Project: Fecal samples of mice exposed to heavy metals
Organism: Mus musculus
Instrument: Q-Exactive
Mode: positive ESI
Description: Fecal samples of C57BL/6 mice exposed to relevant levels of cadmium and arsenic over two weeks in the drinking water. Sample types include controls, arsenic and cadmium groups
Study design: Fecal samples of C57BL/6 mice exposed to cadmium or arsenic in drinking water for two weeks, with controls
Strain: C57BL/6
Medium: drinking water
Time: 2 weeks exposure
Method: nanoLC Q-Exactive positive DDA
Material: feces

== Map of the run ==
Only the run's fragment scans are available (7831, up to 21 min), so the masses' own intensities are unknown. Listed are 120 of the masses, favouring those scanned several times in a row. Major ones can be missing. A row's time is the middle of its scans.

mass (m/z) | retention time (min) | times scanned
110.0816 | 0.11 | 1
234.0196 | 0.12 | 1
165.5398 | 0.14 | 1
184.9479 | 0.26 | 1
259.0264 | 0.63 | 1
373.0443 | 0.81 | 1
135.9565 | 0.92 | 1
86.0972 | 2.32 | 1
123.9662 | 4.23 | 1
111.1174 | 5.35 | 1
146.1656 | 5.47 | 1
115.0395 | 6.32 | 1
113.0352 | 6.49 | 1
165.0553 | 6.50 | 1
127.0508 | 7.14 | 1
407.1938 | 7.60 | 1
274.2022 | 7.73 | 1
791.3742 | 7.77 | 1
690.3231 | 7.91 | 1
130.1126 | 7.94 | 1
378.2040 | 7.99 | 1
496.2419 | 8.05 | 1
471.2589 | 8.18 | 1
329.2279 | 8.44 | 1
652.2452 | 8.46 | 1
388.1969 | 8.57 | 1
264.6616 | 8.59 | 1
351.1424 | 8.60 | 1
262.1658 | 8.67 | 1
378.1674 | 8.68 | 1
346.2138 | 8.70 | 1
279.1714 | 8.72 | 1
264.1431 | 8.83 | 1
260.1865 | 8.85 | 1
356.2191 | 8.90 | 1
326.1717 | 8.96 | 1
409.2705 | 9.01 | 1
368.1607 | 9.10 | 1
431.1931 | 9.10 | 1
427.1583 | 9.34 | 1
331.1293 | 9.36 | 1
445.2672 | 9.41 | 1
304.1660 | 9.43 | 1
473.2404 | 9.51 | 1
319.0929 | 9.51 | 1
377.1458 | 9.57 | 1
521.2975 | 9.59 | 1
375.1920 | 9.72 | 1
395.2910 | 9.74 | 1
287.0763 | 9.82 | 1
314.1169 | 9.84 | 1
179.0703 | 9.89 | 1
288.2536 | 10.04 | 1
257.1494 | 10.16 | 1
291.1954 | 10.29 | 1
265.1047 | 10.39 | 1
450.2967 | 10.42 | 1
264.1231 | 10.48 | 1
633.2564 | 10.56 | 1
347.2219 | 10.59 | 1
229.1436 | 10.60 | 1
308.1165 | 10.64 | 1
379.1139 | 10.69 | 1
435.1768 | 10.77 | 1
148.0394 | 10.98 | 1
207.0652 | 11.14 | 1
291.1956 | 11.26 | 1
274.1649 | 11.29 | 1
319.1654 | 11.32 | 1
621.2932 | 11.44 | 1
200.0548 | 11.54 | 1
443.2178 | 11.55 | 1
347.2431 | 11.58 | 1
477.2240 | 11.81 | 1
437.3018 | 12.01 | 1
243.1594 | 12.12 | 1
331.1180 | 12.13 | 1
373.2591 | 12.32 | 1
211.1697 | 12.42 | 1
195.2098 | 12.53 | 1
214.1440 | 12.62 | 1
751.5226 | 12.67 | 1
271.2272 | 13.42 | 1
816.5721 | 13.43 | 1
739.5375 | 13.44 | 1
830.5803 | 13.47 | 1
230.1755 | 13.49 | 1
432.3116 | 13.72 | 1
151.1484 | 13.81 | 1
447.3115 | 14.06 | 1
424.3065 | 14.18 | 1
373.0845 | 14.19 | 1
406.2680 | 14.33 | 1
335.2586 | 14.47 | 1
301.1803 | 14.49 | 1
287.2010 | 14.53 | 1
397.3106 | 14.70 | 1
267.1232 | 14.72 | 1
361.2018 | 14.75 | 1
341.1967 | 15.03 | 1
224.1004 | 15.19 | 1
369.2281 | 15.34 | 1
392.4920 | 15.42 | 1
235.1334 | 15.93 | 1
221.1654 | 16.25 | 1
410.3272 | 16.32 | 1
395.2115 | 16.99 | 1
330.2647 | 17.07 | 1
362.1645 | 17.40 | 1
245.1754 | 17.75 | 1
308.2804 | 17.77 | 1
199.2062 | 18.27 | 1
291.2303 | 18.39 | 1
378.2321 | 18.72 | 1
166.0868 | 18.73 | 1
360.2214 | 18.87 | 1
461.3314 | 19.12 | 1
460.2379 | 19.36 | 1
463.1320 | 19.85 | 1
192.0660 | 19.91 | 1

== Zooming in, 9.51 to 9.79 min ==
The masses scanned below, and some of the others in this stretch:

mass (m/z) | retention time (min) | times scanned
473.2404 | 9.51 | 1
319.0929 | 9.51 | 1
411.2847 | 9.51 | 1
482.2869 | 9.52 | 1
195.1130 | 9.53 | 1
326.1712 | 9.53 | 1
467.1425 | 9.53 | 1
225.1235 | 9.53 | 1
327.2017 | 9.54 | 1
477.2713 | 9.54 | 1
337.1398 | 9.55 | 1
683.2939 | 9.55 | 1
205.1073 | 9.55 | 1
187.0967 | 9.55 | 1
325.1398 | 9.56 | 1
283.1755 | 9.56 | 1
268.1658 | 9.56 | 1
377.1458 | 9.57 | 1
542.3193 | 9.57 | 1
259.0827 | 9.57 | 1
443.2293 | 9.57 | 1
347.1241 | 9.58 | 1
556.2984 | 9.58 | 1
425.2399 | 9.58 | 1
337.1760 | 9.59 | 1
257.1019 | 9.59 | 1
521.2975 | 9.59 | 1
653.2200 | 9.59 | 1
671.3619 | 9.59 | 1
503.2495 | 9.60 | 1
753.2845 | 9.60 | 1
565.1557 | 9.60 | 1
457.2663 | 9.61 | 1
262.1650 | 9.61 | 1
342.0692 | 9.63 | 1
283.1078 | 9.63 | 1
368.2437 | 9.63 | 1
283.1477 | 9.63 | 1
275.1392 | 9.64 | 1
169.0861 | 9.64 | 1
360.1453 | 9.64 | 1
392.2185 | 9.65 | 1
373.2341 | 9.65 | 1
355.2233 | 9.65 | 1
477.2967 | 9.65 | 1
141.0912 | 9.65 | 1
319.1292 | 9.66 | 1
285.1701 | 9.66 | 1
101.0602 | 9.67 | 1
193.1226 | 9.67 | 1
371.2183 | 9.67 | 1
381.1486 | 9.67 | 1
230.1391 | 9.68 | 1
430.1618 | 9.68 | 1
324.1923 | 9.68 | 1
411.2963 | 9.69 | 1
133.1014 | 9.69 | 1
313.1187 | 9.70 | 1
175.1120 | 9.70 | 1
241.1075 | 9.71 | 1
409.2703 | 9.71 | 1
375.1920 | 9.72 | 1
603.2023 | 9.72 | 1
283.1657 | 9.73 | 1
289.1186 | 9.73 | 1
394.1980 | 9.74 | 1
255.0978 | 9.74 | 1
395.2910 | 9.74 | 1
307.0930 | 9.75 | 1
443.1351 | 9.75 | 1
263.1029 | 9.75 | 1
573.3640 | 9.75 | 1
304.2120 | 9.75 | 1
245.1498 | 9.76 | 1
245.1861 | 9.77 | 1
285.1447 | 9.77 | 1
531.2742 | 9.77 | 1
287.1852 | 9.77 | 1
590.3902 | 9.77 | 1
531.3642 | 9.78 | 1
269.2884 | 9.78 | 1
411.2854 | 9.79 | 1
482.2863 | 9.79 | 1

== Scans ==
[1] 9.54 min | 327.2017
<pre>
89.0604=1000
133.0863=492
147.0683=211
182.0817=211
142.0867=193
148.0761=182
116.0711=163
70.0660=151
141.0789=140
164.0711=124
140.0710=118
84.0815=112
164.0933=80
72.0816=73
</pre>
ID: Low-mass fragments fit 116.0711 C5H10NO2+, 89.0604 C4H9O2+, 84.0815 C5H10N+, 72.0816 C4H10N+, 70.0660 C4H8N+. No formula scored well. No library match.

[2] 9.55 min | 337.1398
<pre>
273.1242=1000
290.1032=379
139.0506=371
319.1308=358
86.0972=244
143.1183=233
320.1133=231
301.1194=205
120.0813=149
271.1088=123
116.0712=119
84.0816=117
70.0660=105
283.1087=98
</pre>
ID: The ion is C16H21N2O6+. (p = 0.98).
Peak formulas, by exact mass:
- m/z 70.0660 C4H8N+
- m/z 84.0816 C5H10N+
- m/z 86.0972 C5H12N+
- m/z 116.0712 C5H10NO2+
- m/z 120.0813 C8H10N+
- m/z 139.0506 C6H7N2O2+
- m/z 143.1183 C7H15N2O+
- m/z 271.1088 C15H15N2O3+
- m/z 273.1242 C15H17N2O3+ (CH2O2 + H2O lost)
- m/z 283.1087 C16H15N2O3+ (3 H2O lost)
- m/z 290.1032 C15H16NO5+ (CH5NO lost)
- m/z 301.1194 C16H17N2O4+ (2 H2O lost)
- m/z 319.1308 C16H19N2O5+ (H2O lost)
- m/z 320.1133 C16H18NO6+ (NH3 lost)

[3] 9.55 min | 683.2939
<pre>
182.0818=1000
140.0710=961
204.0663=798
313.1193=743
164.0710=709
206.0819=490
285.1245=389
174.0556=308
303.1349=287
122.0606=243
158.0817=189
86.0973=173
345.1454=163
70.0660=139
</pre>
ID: Low-mass fragments fit 86.0973 C5H12N+, 70.0660 C4H8N+. No formula scored well. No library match.

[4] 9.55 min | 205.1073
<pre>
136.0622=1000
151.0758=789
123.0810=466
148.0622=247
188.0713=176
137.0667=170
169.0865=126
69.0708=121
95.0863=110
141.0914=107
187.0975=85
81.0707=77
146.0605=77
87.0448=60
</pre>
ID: Ion C9H17O5+, likely [M+H]+ of C9H16O5; structure open. (p = 0.98).
Peak formulas, by exact mass:
- m/z 69.0708 C5H9+
- m/z 81.0707 C6H9+
- m/z 87.0448 C4H7O2+
- m/z 95.0863 C7H11+
- m/z 123.0810 C8H11O+
- m/z 141.0914 C8H13O2+ (CH2O2 + H2O lost)
- m/z 151.0758 C9H11O2+ (3 H2O lost)
- m/z 169.0865 C9H13O3+ (2 H2O lost)
- m/z 187.0975 C9H15O4+ (H2O lost)

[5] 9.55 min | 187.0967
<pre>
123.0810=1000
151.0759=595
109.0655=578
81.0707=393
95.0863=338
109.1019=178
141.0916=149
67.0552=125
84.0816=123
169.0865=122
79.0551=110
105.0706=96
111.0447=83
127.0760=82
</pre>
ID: Comes out with scan 4, and the two masses fit one molecule, C9H16O5, as [M+H]+ there and [M+H-H2O]+ here. Without that clue: Precursor loses H2O to 169.0865, 2 H2O to 151.0759, CH2O2 to 141.0916, CH2O2 + H2O to 123.0810. Low-mass fragments fit 127.0760 C7H11O2+, 111.0447 C6H7O2+, 109.1019 C8H13+, 109.0655 C7H9O+, 95.0863 C7H11+, 84.0816 C5H10N+, 81.0707 C6H9+, 79.0551 C6H7+, 67.0552 C5H7+. No formula scored well. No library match.

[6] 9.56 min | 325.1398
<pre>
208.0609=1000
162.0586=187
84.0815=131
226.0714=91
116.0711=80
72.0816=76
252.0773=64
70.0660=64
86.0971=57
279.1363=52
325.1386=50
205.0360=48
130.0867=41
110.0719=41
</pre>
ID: Ion C15H21N2O6+, likely [M+H]+ of C15H20N2O6; structure open. (p = 0.77).
Peak formulas, by exact mass:
- m/z 70.0660 C4H8N+
- m/z 72.0816 C4H10N+
- m/z 84.0815 C5H10N+
- m/z 86.0971 C5H12N+
- m/z 116.0711 C5H10NO2+
- m/z 130.0867 C6H12NO2+
- m/z 208.0609 C10H10NO4+
- m/z 226.0714 C10H12NO5+ (C5H9NO lost)
- m/z 279.1363 C14H19N2O4+ (CH2O2 lost)
- m/z 325.1386 precursor

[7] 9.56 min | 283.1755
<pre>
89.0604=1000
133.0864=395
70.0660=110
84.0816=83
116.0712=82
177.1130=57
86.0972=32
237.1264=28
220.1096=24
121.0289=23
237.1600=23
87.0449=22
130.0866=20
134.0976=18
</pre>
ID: Low-mass fragments fit 116.0712 C5H10NO2+, 89.0604 C4H9O2+, 84.0816 C5H10N+, 70.0660 C4H8N+. No formula scored well. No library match.

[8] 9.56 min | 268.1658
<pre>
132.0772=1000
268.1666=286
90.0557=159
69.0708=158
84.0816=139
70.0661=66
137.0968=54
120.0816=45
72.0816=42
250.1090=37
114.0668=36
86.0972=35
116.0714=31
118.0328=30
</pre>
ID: Ion C13H22N3O3+, likely [M+H]+ of C13H21N3O3; structure open. (p = 0.74). Likely class: Carboxylic acids and derivatives.
Peak formulas, by exact mass:
- m/z 69.0708 C5H9+
- m/z 70.0661 C4H8N+
- m/z 72.0816 C4H10N+
- m/z 84.0816 C5H10N+
- m/z 90.0557 C3H8NO2+
- m/z 120.0816 C8H10N+
- m/z 132.0772 C4H10N3O2+
- m/z 137.0968 C9H13O+
- m/z 268.1666 precursor

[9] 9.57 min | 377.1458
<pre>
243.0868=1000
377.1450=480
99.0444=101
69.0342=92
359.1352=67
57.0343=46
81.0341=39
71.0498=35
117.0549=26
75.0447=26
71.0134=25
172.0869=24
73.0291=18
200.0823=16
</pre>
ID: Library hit: Riboflavin; C17H20N4O6; [M+H]+; OC(CO)C(O)C(O)Cn1c2nc(=O)[nH]c(=O)c-2nc2cc(C)c(C)cc21. Class: Pteridines and derivatives.
Peak formulas, by exact mass:
- m/z 57.0343 C3H5O+
- m/z 69.0342 C4H5O+
- m/z 71.0134 C3H3O2+
- m/z 71.0498 C4H7O+
- m/z 73.0291 C3H5O2+
- m/z 75.0447 C3H7O2+
- m/z 81.0341 C5H5O+
- m/z 99.0444 C5H7O2+
- m/z 117.0549 C5H9O3+
- m/z 172.0869 C10H10N3+
- m/z 200.0823 C11H10N3O+
- m/z 243.0868 C11H15O6+
- m/z 359.1352 C17H19N4O5+ (H2O lost)
- m/z 377.1450 precursor

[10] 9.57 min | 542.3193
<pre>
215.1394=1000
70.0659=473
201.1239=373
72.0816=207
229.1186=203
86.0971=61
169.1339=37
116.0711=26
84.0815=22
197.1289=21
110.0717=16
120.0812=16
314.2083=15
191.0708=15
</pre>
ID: Tentatively CC(C)CC(N)C(=O)NC(CC(=O)O)C(=O)NC(C(=O)N1CCCC1C(=O)NC(C(=O)O)C(C)C)C(C)C or a related isomer (C25H43N5O8, [M+H]+). (p = 0.52).
Peak formulas, by exact mass:
- m/z 70.0659 C4H8N+
- m/z 72.0816 C4H10N+
- m/z 86.0971 C5H12N+
- m/z 201.1239 C9H17N2O3+
- m/z 215.1394 C10H19N2O3+
- m/z 229.1186 C10H17N2O4+
Candidates for C25H43N5O8 [M+H]+, with the chance of each:
- CC(C)CC(N)C(=O)NC(CC(=O)O)C(=O)NC(C(=O)N1CCCC1C(=O)NC(C(=O)O)C(C)C)C(C)C: 0.11
- CC(C)CC(NC(=O)C(N)CC(=O)O)C(=O)NC(C(=O)N1CCCC1C(=O)NC(C(=O)O)C(C)C)C(C)C (in silico): 0.05
- CCC(C)C(NC(=O)C(N)CC(=O)O)C(=O)NC(C(=O)N1CCCC1C(=O)NC(C(=O)O)C(C)C)C(C)C (in silico): 0.03
- something else: 0.81

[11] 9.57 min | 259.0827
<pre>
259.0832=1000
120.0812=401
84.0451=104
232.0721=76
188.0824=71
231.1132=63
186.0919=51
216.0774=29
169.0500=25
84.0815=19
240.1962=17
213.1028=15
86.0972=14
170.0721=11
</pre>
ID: Precursor loses HCN to 232.0721. Low-mass fragments fit 120.0812 C8H10N+, 84.0451 C4H6NO+. Tentative formulas, best first: C12H11N4O3+ 0.47. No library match.

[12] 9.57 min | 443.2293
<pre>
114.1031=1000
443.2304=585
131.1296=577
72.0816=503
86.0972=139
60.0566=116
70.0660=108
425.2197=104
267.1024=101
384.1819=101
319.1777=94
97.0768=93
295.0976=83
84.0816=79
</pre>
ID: Ion C23H31N4O5+, likely [M+H]+ of C23H30N4O5; structure open. (p = 0.98).
Peak formulas, by exact mass:
- m/z 70.0660 C4H8N+
- m/z 72.0816 C4H10N+
- m/z 84.0816 C5H10N+
- m/z 86.0972 C5H12N+
- m/z 97.0768 C5H9N2+
- m/z 114.1031 C5H12N3+
- m/z 131.1296 C5H15N4+
- m/z 267.1024 C17H15O3+
- m/z 295.0976 C18H15O4+
- m/z 319.1777 C16H23N4O3+
- m/z 384.1819 C22H26NO5+ (CH5N3 lost)
- m/z 425.2197 C23H29N4O4+ (H2O lost)
- m/z 443.2304 precursor

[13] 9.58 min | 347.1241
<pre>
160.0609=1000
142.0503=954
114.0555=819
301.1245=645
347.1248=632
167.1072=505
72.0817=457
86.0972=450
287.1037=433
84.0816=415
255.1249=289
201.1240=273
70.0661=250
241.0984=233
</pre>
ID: Tentatively Quinoxalinedione + 2Methyl +, Cc1cc2[nH]c(=O)c(=O)n(CC(O)C(O)C(O)CO)c2cc1C (C15H20N2O6, [M+Na]+). This ion alone may not settle the call. (p = 0.68).
Peak formulas, by exact mass:
- m/z 70.0661 C4H8N+
- m/z 72.0817 C4H10N+
- m/z 84.0816 C5H10N+
- m/z 86.0972 C5H12N+
- m/z 114.0555 C5H8NO2+
- m/z 142.0503 C6H8NO3+
- m/z 160.0609 C6H10NO4+
- m/z 167.1072 C10H15O2+
- m/z 201.1240 C9H17N2O3+
- m/z 241.0984 C14H13N2O2+
- m/z 255.1249 C13H19O5+ (C2HN2NaO lost)
- m/z 287.1037 C15H15N2O4+
- m/z 347.1248 precursor

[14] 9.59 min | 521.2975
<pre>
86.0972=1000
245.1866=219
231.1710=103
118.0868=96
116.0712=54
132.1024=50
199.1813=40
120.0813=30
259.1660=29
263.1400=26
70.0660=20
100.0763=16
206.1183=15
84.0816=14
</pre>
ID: Best ion formula, uncertain: C26H41N4O7+. (p = 0.51).
Peak formulas, by exact mass:
- m/z 86.0972 C5H12N+
- m/z 116.0712 C5H10NO2+
- m/z 118.0868 C5H12NO2+
- m/z 132.1024 C6H14NO2+
- m/z 199.1813 C11H23N2O+
- m/z 231.1710 C11H23N2O3+
- m/z 245.1866 C12H25N2O3+

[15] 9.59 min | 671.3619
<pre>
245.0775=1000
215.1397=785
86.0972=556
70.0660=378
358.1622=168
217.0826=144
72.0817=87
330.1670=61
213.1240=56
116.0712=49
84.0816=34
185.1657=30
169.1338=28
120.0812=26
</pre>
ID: The ion is C30H51N6O11+. (p = 0.96). Likely class: Polypeptides.
Peak formulas, by exact mass:
- m/z 70.0660 C4H8N+
- m/z 72.0817 C4H10N+
- m/z 86.0972 C5H12N+
- m/z 116.0712 C5H10NO2+
- m/z 213.1240 C10H17N2O3+
- m/z 215.1397 C10H19N2O3+
- m/z 217.0826 C8H13N2O5+
- m/z 245.0775 C9H13N2O6+
- m/z 330.1670 C14H24N3O6+

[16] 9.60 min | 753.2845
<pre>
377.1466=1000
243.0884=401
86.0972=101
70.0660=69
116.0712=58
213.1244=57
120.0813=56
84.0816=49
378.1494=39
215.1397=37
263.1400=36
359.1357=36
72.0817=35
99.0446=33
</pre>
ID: Elutes with scan 9, and the two masses fit one molecule, C17H20N4O6, as [M+H]+ there and [2M+H]+ here. The ion is then C34H41N8O12+.
Peak formulas, by exact mass:
- m/z 70.0660 C4H8N+
- m/z 84.0816 C5H10N+
- m/z 86.0972 C5H12N+
- m/z 116.0712 C5H10NO2+
- m/z 120.0813 C8H10N+
- m/z 213.1244 C10H17N2O3+

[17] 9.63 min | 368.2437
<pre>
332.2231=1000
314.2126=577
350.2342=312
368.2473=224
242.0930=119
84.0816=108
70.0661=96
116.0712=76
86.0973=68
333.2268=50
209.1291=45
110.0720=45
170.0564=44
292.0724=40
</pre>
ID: The ion is C20H34NO5+. (p = 0.99).
Peak formulas, by exact mass:
- m/z 70.0661 C4H8N+
- m/z 84.0816 C5H10N+
- m/z 86.0973 C5H12N+
- m/z 116.0712 C5H10NO2+
- m/z 314.2126 C20H28NO2+ (3 H2O lost)
- m/z 332.2231 C20H30NO3+ (2 H2O lost)
- m/z 350.2342 C20H32NO4+ (H2O lost)
- m/z 368.2473 precursor

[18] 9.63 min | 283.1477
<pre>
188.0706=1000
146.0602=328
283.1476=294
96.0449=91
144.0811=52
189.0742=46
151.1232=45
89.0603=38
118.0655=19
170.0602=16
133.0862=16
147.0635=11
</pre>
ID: Low-mass fragments fit 96.0449 C5H6NO+. Tentative formulas, best first: C14H23N2O2S+ 0.22. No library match.

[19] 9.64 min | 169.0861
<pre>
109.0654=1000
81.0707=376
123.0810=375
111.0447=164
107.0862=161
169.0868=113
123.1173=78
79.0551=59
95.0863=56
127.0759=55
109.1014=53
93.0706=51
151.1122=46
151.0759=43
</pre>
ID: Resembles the [M+H]+ spectrum of 4-hydroxy-3-methylbenzoic acid (Cc1cc(C(=O)O)ccc1O, m/z 153.0546); the precursor differs by +CH4. (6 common, 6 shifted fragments) Likely C9H12O3, observed as [M+H]+. Treat the relationship as a lead only.
Peak formulas, by exact mass:
- m/z 79.0551 C6H7+ (C3H6O3 lost)
- m/z 81.0707 C6H9+ (C3H4O3 lost)
- m/z 93.0706 C7H9+ (C2H4O3 lost)
- m/z 95.0863 C7H11+ (C2H2O3 lost)
- m/z 107.0862 C8H11+ (CH2O3 lost)
- m/z 109.0654 C7H9O+ (C2H4O2 lost)
- m/z 111.0447 C6H7O2+ (C3H6O lost)
- m/z 123.0810 C8H11O+ (CH2O2 lost)
- m/z 127.0759 C7H11O2+ (C2H2O lost)
- m/z 151.0759 C9H11O2+ (H2O lost)
- m/z 169.0868 precursor

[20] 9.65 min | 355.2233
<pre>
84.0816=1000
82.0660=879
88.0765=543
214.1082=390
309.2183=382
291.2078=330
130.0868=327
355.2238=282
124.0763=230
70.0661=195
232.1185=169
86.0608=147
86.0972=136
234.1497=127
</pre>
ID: The ion is C18H31N2O5+. (p = 0.99).
Peak formulas, by exact mass:
- m/z 70.0661 C4H8N+
- m/z 82.0660 C5H8N+
- m/z 84.0816 C5H10N+
- m/z 86.0608 C4H8NO+
- m/z 86.0972 C5H12N+
- m/z 88.0765 C4H10NO+
- m/z 124.0763 C7H10NO+
- m/z 130.0868 C6H12NO2+
- m/z 214.1082 C10H16NO4+
- m/z 232.1185 C10H18NO5+
- m/z 234.1497 C14H20NO2+
- m/z 291.2078 C17H27N2O2+ (CH2O2 + H2O lost)
- m/z 309.2183 C17H29N2O3+ (CH2O2 lost)
- m/z 355.2238 precursor

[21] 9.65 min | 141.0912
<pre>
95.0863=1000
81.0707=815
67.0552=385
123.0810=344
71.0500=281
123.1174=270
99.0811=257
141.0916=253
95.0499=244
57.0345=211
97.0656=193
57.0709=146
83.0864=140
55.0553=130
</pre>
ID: Ion C8H13O2+, likely [M+H]+ of C8H12O2; structure open. (p = 0.82).
Peak formulas, by exact mass:
- m/z 55.0553 C4H7+ (C4H6O2 lost)
- m/z 57.0345 C3H5O+ (C5H8O lost)
- m/z 57.0709 C4H9+ (C4H4O2 lost)
- m/z 67.0552 C5H7+ (C3H6O2 lost)
- m/z 71.0500 C4H7O+ (C4H6O lost)
- m/z 81.0707 C6H9+ (C2H4O2 lost)
- m/z 83.0864 C6H11+ (C2H2O2 lost)
- m/z 95.0499 C6H7O+ (C2H6O lost)
- m/z 95.0863 C7H11+ (CH2O2 lost)
- m/z 97.0656 C6H9O+ (C2H4O lost)
- m/z 99.0811 C6H11O+ (C2H2O lost)
- m/z 123.0810 C8H11O+ (H2O lost)
- m/z 141.0916 precursor

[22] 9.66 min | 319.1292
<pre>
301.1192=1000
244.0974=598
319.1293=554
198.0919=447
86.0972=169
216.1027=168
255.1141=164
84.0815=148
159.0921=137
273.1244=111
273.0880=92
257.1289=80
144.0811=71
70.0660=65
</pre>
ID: Ion C16H19N2O5+, likely [M+H]+ of C16H18N2O5; structure open. (p = 0.79).
Peak formulas, by exact mass:
- m/z 70.0660 C4H8N+
- m/z 84.0815 C5H10N+
- m/z 86.0972 C5H12N+
- m/z 144.0811 C10H10N+
- m/z 159.0921 C10H11N2+
- m/z 198.0919 C13H12NO+
- m/z 216.1027 C13H14NO2+
- m/z 244.0974 C14H14NO3+ (C2H5NO2 lost)
- m/z 255.1141 C15H15N2O2+ (CH2O2 + H2O lost)
- m/z 257.1289 C15H17N2O2+ (CH2O3 lost)
- m/z 273.0880 C14H13N2O4+ (C2H6O lost)
- m/z 273.1244 C15H17N2O3+ (CH2O2 lost)
- m/z 301.1192 C16H17N2O4+ (H2O lost)
- m/z 319.1293 precursor

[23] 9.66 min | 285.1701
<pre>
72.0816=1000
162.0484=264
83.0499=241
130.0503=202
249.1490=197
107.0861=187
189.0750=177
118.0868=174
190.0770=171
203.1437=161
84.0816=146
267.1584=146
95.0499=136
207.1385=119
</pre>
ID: Precursor loses 2 H2O to 249.1490. Low-mass fragments fit 118.0868 C5H12NO2+, 107.0861 C8H11+, 95.0499 C6H7O+, 84.0816 C5H10N+, 83.0499 C5H7O+, 72.0816 C4H10N+. No formula scored well. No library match.

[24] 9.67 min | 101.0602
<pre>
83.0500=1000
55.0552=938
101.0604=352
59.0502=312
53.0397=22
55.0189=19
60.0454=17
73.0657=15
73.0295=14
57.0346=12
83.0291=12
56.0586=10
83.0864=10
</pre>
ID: Ion C5H9O2+, likely [M+H]+ of C5H8O2; structure open. (p = 0.96). Likely class: Lactones.
Peak formulas, by exact mass:
- m/z 55.0552 C4H7+ (CH2O2 lost)
- m/z 59.0502 C3H7O+ (C2H2O lost)
- m/z 83.0500 C5H7O+ (H2O lost)
- m/z 101.0604 precursor
Candidates for C5H8O2 [M+H]+, with the chance of each:
- 5-valerolactone, O=C1CCCCO1: 0.24
- pent-2-enoic acid, CCC=CC(=O)O: 0.09
- 4-ethyloxetan-2-one, CCC1CC(=O)O1: 0.05
- something else: 0.62

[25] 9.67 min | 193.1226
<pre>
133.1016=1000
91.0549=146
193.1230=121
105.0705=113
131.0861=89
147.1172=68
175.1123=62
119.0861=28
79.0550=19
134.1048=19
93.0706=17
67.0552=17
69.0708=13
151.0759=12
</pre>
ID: The ion is C12H17O2+. (p = 1.00).
Peak formulas, by exact mass:
- m/z 91.0549 C7H7+
- m/z 105.0705 C8H9+ (C4H8O2 lost)
- m/z 131.0861 C10H11+ (C2H6O2 lost)
- m/z 133.1016 C10H13+ (C2H4O2 lost)
- m/z 147.1172 C11H15+ (CH2O2 lost)
- m/z 175.1123 C12H15O+ (H2O lost)
- m/z 193.1230 precursor
Candidates for C12H16O2 [M+H]+, with the chance of each:
- CC(=O)OC1CC2CC1C1CC=CC21: 0.21
- C=C(C)C1C=CC2(C)OC(=O)CC2C1: 0.06
- something else: 0.73

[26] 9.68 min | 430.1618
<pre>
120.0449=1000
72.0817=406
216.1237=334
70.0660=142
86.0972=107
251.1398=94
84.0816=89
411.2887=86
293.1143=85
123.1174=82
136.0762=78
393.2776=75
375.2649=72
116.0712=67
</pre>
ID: Low-mass fragments fit 123.1174 C9H15+, 116.0712 C5H10NO2+, 86.0972 C5H12N+, 84.0816 C5H10N+, 72.0817 C4H10N+, 70.0660 C4H8N+. Tentative formulas, best first: C21H24N3O7+ 0.40. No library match.

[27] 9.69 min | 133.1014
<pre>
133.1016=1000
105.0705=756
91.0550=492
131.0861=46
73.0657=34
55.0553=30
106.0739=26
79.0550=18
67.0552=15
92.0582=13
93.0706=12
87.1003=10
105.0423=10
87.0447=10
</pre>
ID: The ion is C10H13+. (p = 1.00).
Peak formulas, by exact mass:
- m/z 91.0550 C7H7+ (C3H6 lost)
- m/z 105.0705 C8H9+ (C2H4 lost)
- m/z 133.1016 precursor

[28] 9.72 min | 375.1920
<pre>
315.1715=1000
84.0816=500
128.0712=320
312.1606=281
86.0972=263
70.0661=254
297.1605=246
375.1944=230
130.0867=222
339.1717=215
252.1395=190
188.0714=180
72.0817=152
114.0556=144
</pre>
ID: Ion C20H27N2O5+, likely [M+H]+ of C20H26N2O5; structure open. (p = 0.81).
Peak formulas, by exact mass:
- m/z 70.0661 C4H8N+
- m/z 72.0817 C4H10N+
- m/z 84.0816 C5H10N+
- m/z 86.0972 C5H12N+
- m/z 114.0556 C5H8NO2+
- m/z 128.0712 C6H10NO2+
- m/z 130.0867 C6H12NO2+
- m/z 188.0714 C11H10NO2+
- m/z 252.1395 C17H18NO+
- m/z 297.1605 C18H21N2O2+ (C2H6O3 lost)
- m/z 312.1606 C19H22NO3+ (CH5NO2 lost)
- m/z 315.1715 C18H23N2O3+ (C2H4O2 lost)
- m/z 339.1717 C20H23N2O3+ (2 H2O lost)
- m/z 375.1944 precursor

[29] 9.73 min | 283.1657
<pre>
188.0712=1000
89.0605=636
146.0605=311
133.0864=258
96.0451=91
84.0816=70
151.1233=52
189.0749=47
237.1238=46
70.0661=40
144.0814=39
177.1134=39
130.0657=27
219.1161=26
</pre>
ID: Tentative formulas, best first: C14H23N2O4+ 0.56. If right, neutral C14H22N2O4, [M+H]+. Assuming C14H23N2O4+: peaks explained: 237.1238 C12H17N2O3+, 188.0712 C11H10NO2+, 151.1233 C9H15N2+, 146.0605 C9H8NO+, 96.0451 C5H6NO+, 84.0816 C5H10N+, 70.0661 C4H8N+. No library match.

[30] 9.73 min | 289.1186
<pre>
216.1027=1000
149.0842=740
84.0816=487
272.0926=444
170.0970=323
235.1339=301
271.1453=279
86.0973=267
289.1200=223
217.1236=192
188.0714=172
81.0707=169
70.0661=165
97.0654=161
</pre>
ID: Ion C15H17N2O4+, likely [M+H]+ of C15H16N2O4; structure open. (p = 0.94).
Peak formulas, by exact mass:
- m/z 70.0661 C4H8N+
- m/z 81.0707 C6H9+
- m/z 84.0816 C5H10N+
- m/z 86.0973 C5H12N+
- m/z 97.0654 C6H9O+
- m/z 149.0842 C9H11NO+•
- m/z 170.0970 C12H12N+
- m/z 188.0714 C11H10NO2+
- m/z 216.1027 C13H14NO2+ (C2H3NO2 lost)
- m/z 217.1236 C14H17O2+ (CN2O2 lost)
- m/z 272.0926 C15H14NO4+ (NH3 lost)
- m/z 289.1200 precursor
Candidates for C15H16N2O4 [M+H]+, with the chance of each:
- O=C(O)CCC1NC(C(=O)O)Cc2c1[nH]c1ccccc21: 0.38
- something else: 0.62

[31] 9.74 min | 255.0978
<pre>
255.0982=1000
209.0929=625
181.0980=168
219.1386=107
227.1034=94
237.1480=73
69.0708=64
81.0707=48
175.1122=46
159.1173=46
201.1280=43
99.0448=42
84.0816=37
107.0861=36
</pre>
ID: Best ion formula, uncertain: C11H15N2O5+. (p = 0.63).
Peak formulas, by exact mass:
- m/z 69.0708 C5H9+
- m/z 81.0707 C6H9+
- m/z 84.0816 C5H10N+
- m/z 99.0448 C5H7O2+
- m/z 107.0861 C8H11+
- m/z 181.0980 C9H13N2O2+ (C2H2O3 lost)
- m/z 209.0929 C10H13N2O3+ (CH2O2 lost)
- m/z 227.1034 C10H15N2O4+ (CO lost)
- m/z 255.0982 precursor

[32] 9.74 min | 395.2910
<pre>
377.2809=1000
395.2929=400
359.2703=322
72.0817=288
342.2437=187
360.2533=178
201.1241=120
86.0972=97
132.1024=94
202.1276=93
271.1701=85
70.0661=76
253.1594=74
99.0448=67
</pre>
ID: Ion C22H39N2O4+, likely [M+H]+ of C22H38N2O4; structure open. (p = 0.91).
Peak formulas, by exact mass:
- m/z 70.0661 C4H8N+
- m/z 72.0817 C4H10N+
- m/z 86.0972 C5H12N+
- m/z 99.0448 C5H7O2+
- m/z 132.1024 C6H14NO2+
- m/z 201.1241 C9H17N2O3+
- m/z 342.2437 C22H32NO2+ (2 H2O + NH3 lost)
- m/z 359.2703 C22H35N2O2+ (2 H2O lost)
- m/z 360.2533 C22H34NO3+ (H2O + NH3 lost)
- m/z 377.2809 C22H37N2O3+ (H2O lost)
- m/z 395.2929 precursor

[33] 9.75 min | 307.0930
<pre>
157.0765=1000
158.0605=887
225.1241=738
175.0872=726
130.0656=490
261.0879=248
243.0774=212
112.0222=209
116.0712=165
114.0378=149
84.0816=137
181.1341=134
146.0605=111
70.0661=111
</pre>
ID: Ion C14H15N2O6+, likely [M+H]+ of C14H14N2O6; structure open. (p = 0.72).
Peak formulas, by exact mass:
- m/z 70.0661 C4H8N+
- m/z 84.0816 C5H10N+
- m/z 116.0712 C5H10NO2+
- m/z 130.0656 C9H8N+
- m/z 146.0605 C9H8NO+
- m/z 157.0765 C10H9N2+
- m/z 158.0605 C10H8NO+
- m/z 175.0872 C10H11N2O+
- m/z 243.0774 C13H11N2O3+ (CH2O2 + H2O lost)
- m/z 261.0879 C13H13N2O4+ (CH2O2 lost)

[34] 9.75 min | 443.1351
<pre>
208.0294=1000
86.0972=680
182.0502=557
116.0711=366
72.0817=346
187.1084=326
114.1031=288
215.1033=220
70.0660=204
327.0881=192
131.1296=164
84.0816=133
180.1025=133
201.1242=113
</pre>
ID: Ion C16H23N6O7S+, likely [M+H]+ of C16H22N6O7S; structure open. (p = 0.91). Likely class: Purine nucleosides.
Peak formulas, by exact mass:
- m/z 70.0660 C4H8N+
- m/z 72.0817 C4H10N+
- m/z 84.0816 C5H10N+
- m/z 86.0972 C5H12N+
- m/z 114.1031 C5H12N3+
- m/z 116.0711 C5H10NO2+
- m/z 131.1296 C5H15N4+
- m/z 180.1025 C10H14NO2+
- m/z 182.0502 C6H8N5S+
- m/z 187.1084 C8H15N2O3+
- m/z 201.1242 C9H17N2O3+
- m/z 215.1033 C9H15N2O4+
- m/z 327.0881 C11H15N6O4S+
Candidates for C16H22N6O7S [M+H]+, with the chance of each:
- CSc1nc(NC(=O)NC(C(=O)O)C(C)O)c2ncn(C3CC(O)C(CO)O3)c2n1 (in silico): 0.22
- something else: 0.78

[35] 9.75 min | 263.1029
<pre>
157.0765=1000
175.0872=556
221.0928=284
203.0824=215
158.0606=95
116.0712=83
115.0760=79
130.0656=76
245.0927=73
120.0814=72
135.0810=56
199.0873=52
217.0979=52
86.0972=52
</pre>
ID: Ion C13H15N2O4+, likely [M+H]+ of C13H14N2O4; structure open. (p = 0.95).
Peak formulas, by exact mass:
- m/z 115.0760 C6H11O2+
- m/z 116.0712 C5H10NO2+
- m/z 120.0814 C8H10N+
- m/z 130.0656 C9H8N+
- m/z 135.0810 C9H11O+
- m/z 157.0765 C10H9N2+
- m/z 158.0606 C10H8NO+
- m/z 175.0872 C10H11N2O+ (C3H4O3 lost)
- m/z 199.0873 C12H11N2O+ (CH2O2 + H2O lost)
- m/z 203.0824 C11H11N2O2+ (C2H4O2 lost)
- m/z 217.0979 C12H13N2O2+ (CH2O2 lost)
- m/z 221.0928 C11H13N2O3+ (C2H2O lost)
- m/z 245.0927 C13H13N2O3+ (H2O lost)
Candidates for C13H14N2O4 [M+H]+, with the chance of each:
- CC(=O)N1C(C(=O)O)CC2(O)c3ccccc3NC12: 0.22
- 2-acetamido-3-(2-oxo-1,3-dihydroindol-3-yl)propanoic acid, CC(=O)NC(CC1C(=O)Nc2ccccc21)C(=O)O: 0.06
- 2-[acetyl(hydroxy)amino]-3-(1H-indol-3-yl)propanoic acid, CC(=O)N(O)C(Cc1c[nH]c2ccccc12)C(=O)O: 0.03
- something else: 0.69

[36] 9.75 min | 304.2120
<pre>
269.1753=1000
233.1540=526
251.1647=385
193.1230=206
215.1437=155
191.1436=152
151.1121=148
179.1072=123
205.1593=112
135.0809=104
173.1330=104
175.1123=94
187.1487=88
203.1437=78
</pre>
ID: Ion C15H30NO5+, likely [M+NH4]+ of C15H26O5; structure open. (p = 0.97).
Peak formulas, by exact mass:
- m/z 135.0809 C9H11O+
- m/z 151.1121 C10H15O+
- m/z 173.1330 C13H17+
- m/z 175.1123 C12H15O+
- m/z 187.1487 C14H19+
- m/z 191.1436 C13H19O+
- m/z 193.1230 C12H17O2+
- m/z 203.1437 C14H19O+
- m/z 205.1593 C14H21O+
- m/z 215.1437 C15H19O+
- m/z 233.1540 C15H21O2+
- m/z 251.1647 C15H23O3+ (2 H2O + NH3 lost)
- m/z 269.1753 C15H25O4+ (H2O + NH3 lost)

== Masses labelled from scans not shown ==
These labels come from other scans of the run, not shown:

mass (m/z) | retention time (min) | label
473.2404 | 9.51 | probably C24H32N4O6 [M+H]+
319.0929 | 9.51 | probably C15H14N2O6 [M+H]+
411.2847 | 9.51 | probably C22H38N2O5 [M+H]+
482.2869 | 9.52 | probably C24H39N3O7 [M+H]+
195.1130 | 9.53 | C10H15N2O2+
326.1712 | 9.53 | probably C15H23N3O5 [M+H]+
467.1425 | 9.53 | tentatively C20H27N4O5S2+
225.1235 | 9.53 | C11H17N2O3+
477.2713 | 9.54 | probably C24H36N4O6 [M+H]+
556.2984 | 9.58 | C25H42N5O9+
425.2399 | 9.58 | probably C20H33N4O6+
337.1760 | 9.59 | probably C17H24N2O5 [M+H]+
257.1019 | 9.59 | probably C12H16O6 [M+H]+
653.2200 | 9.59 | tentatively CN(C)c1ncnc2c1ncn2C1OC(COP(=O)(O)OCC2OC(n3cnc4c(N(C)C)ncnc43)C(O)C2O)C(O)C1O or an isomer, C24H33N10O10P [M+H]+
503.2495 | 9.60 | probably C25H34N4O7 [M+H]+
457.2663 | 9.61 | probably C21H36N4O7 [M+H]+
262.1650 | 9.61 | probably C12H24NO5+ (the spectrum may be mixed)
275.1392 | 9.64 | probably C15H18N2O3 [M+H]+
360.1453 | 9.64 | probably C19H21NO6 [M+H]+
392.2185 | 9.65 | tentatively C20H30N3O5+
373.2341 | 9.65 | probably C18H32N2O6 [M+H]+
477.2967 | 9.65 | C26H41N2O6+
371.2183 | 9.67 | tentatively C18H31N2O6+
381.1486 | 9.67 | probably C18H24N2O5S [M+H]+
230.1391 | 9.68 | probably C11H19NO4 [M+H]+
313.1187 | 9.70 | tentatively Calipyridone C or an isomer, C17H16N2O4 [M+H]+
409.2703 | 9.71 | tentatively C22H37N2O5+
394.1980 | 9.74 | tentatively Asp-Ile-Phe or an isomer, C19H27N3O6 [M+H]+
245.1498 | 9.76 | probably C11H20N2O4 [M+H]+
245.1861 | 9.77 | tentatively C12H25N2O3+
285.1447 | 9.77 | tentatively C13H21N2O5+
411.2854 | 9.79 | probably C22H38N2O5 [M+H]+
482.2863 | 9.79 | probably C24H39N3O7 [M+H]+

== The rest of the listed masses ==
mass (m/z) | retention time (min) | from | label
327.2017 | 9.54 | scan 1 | unknown
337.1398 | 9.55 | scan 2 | C16H21N2O6+
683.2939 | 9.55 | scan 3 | unknown
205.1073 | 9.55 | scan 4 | probably C9H16O5 [M+H]+
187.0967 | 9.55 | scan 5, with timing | probably [M+H-H2O]+ of the molecule that gives 205.1073 (C9H16O5)
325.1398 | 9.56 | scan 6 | probably C15H20N2O6 [M+H]+
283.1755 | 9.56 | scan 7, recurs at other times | unknown (perhaps background, or a peak's tail)
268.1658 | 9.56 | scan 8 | probably C13H21N3O3 [M+H]+
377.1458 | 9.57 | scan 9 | putatively Riboflavin, C17H20N4O6 [M+H]+
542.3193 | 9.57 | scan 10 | tentatively CC(C)CC(N)C(=O)NC(CC(=O)O)C(=O)NC(C(=O)N1CCCC1C(=O)NC(C(=O)O)C(C)C)C(C)C or an isomer, C25H43N5O8 [M+H]+
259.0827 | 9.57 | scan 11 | unknown
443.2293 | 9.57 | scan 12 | probably C23H30N4O5 [M+H]+
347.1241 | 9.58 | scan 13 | tentatively Quinoxalinedione + 2Methyl +, C15H20N2O6 [M+Na]+
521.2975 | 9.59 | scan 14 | tentatively C26H41N4O7+
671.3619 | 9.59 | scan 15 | C30H51N6O11+
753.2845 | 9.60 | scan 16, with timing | probably [2M+H]+ of the molecule that gives 377.1458 (putatively Riboflavin)
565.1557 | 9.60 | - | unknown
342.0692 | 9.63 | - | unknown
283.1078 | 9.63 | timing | probably [M+H-2H2O]+ of the molecule that gives 319.1292 (C16H18N2O5)
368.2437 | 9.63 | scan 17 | C20H34NO5+
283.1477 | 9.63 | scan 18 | unknown
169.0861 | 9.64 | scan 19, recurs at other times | probably C9H12O3 [M+H]+ (perhaps background, or a peak's tail)
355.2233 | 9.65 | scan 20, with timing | probably [M+H-H2O]+ of the molecule that gives 373.2341 (C18H32N2O6)
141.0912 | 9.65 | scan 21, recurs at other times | probably C8H12O2 [M+H]+ (perhaps background, or a peak's tail)
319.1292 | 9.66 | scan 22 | probably C16H18N2O5 [M+H]+
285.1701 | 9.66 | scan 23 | unknown
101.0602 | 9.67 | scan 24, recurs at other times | probably C5H8O2 [M+H]+ (perhaps background, or a peak's tail)
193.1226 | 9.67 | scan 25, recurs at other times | C12H17O2+ (perhaps background, or a peak's tail)
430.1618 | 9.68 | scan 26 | unknown
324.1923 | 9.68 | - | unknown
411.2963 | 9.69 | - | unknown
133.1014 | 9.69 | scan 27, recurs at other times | C10H13+ (perhaps background, or a peak's tail)
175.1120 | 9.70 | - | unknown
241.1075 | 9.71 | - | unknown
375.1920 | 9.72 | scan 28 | probably C20H26N2O5 [M+H]+
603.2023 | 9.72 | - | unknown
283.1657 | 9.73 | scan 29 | unknown
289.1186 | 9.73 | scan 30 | probably C15H16N2O4 [M+H]+
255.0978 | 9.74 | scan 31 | tentatively C11H15N2O5+
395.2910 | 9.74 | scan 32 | probably C22H38N2O4 [M+H]+
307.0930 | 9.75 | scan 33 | probably C14H14N2O6 [M+H]+
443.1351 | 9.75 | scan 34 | probably C16H22N6O7S [M+H]+
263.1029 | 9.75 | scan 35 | probably C13H14N2O4 [M+H]+
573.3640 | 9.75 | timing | probably [2M+H]+ of the molecule that gives 304.2120 (C15H26O5)
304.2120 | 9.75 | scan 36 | probably C15H26O5 [M+NH4]+
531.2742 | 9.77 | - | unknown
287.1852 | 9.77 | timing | probably [M+H]+ of the molecule that gives 304.2120 (C15H26O5)
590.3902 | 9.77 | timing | probably [2M+NH4]+ of the molecule that gives 304.2120 (C15H26O5)
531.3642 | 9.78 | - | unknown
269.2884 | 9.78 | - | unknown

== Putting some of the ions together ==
- At 9.55 min, 2 masses probably come from one molecule, C9H16O5: 205.1073 [M+H]+ and 187.0967 [M+H-H2O]+.
- At 9.57 min, 2 masses probably come from one molecule, putatively Riboflavin (C17H20N4O6): 377.1458 [M+H]+ and 753.2845 [2M+H]+.
- At 9.65 min, 2 masses probably come from one molecule, C18H32N2O6: 373.2341 [M+H]+ and 355.2233 [M+H-H2O]+.
- At 9.66 min, 2 masses probably come from one molecule, C16H18N2O5: 319.1292 [M+H]+ and 283.1078 [M+H-2H2O]+.
- At 9.75 min, 4 masses probably come from one molecule, C15H26O5: 304.2120 [M+NH4]+, 287.1852 [M+H]+, 573.3640 [2M+H]+ and 590.3902 [2M+NH4]+.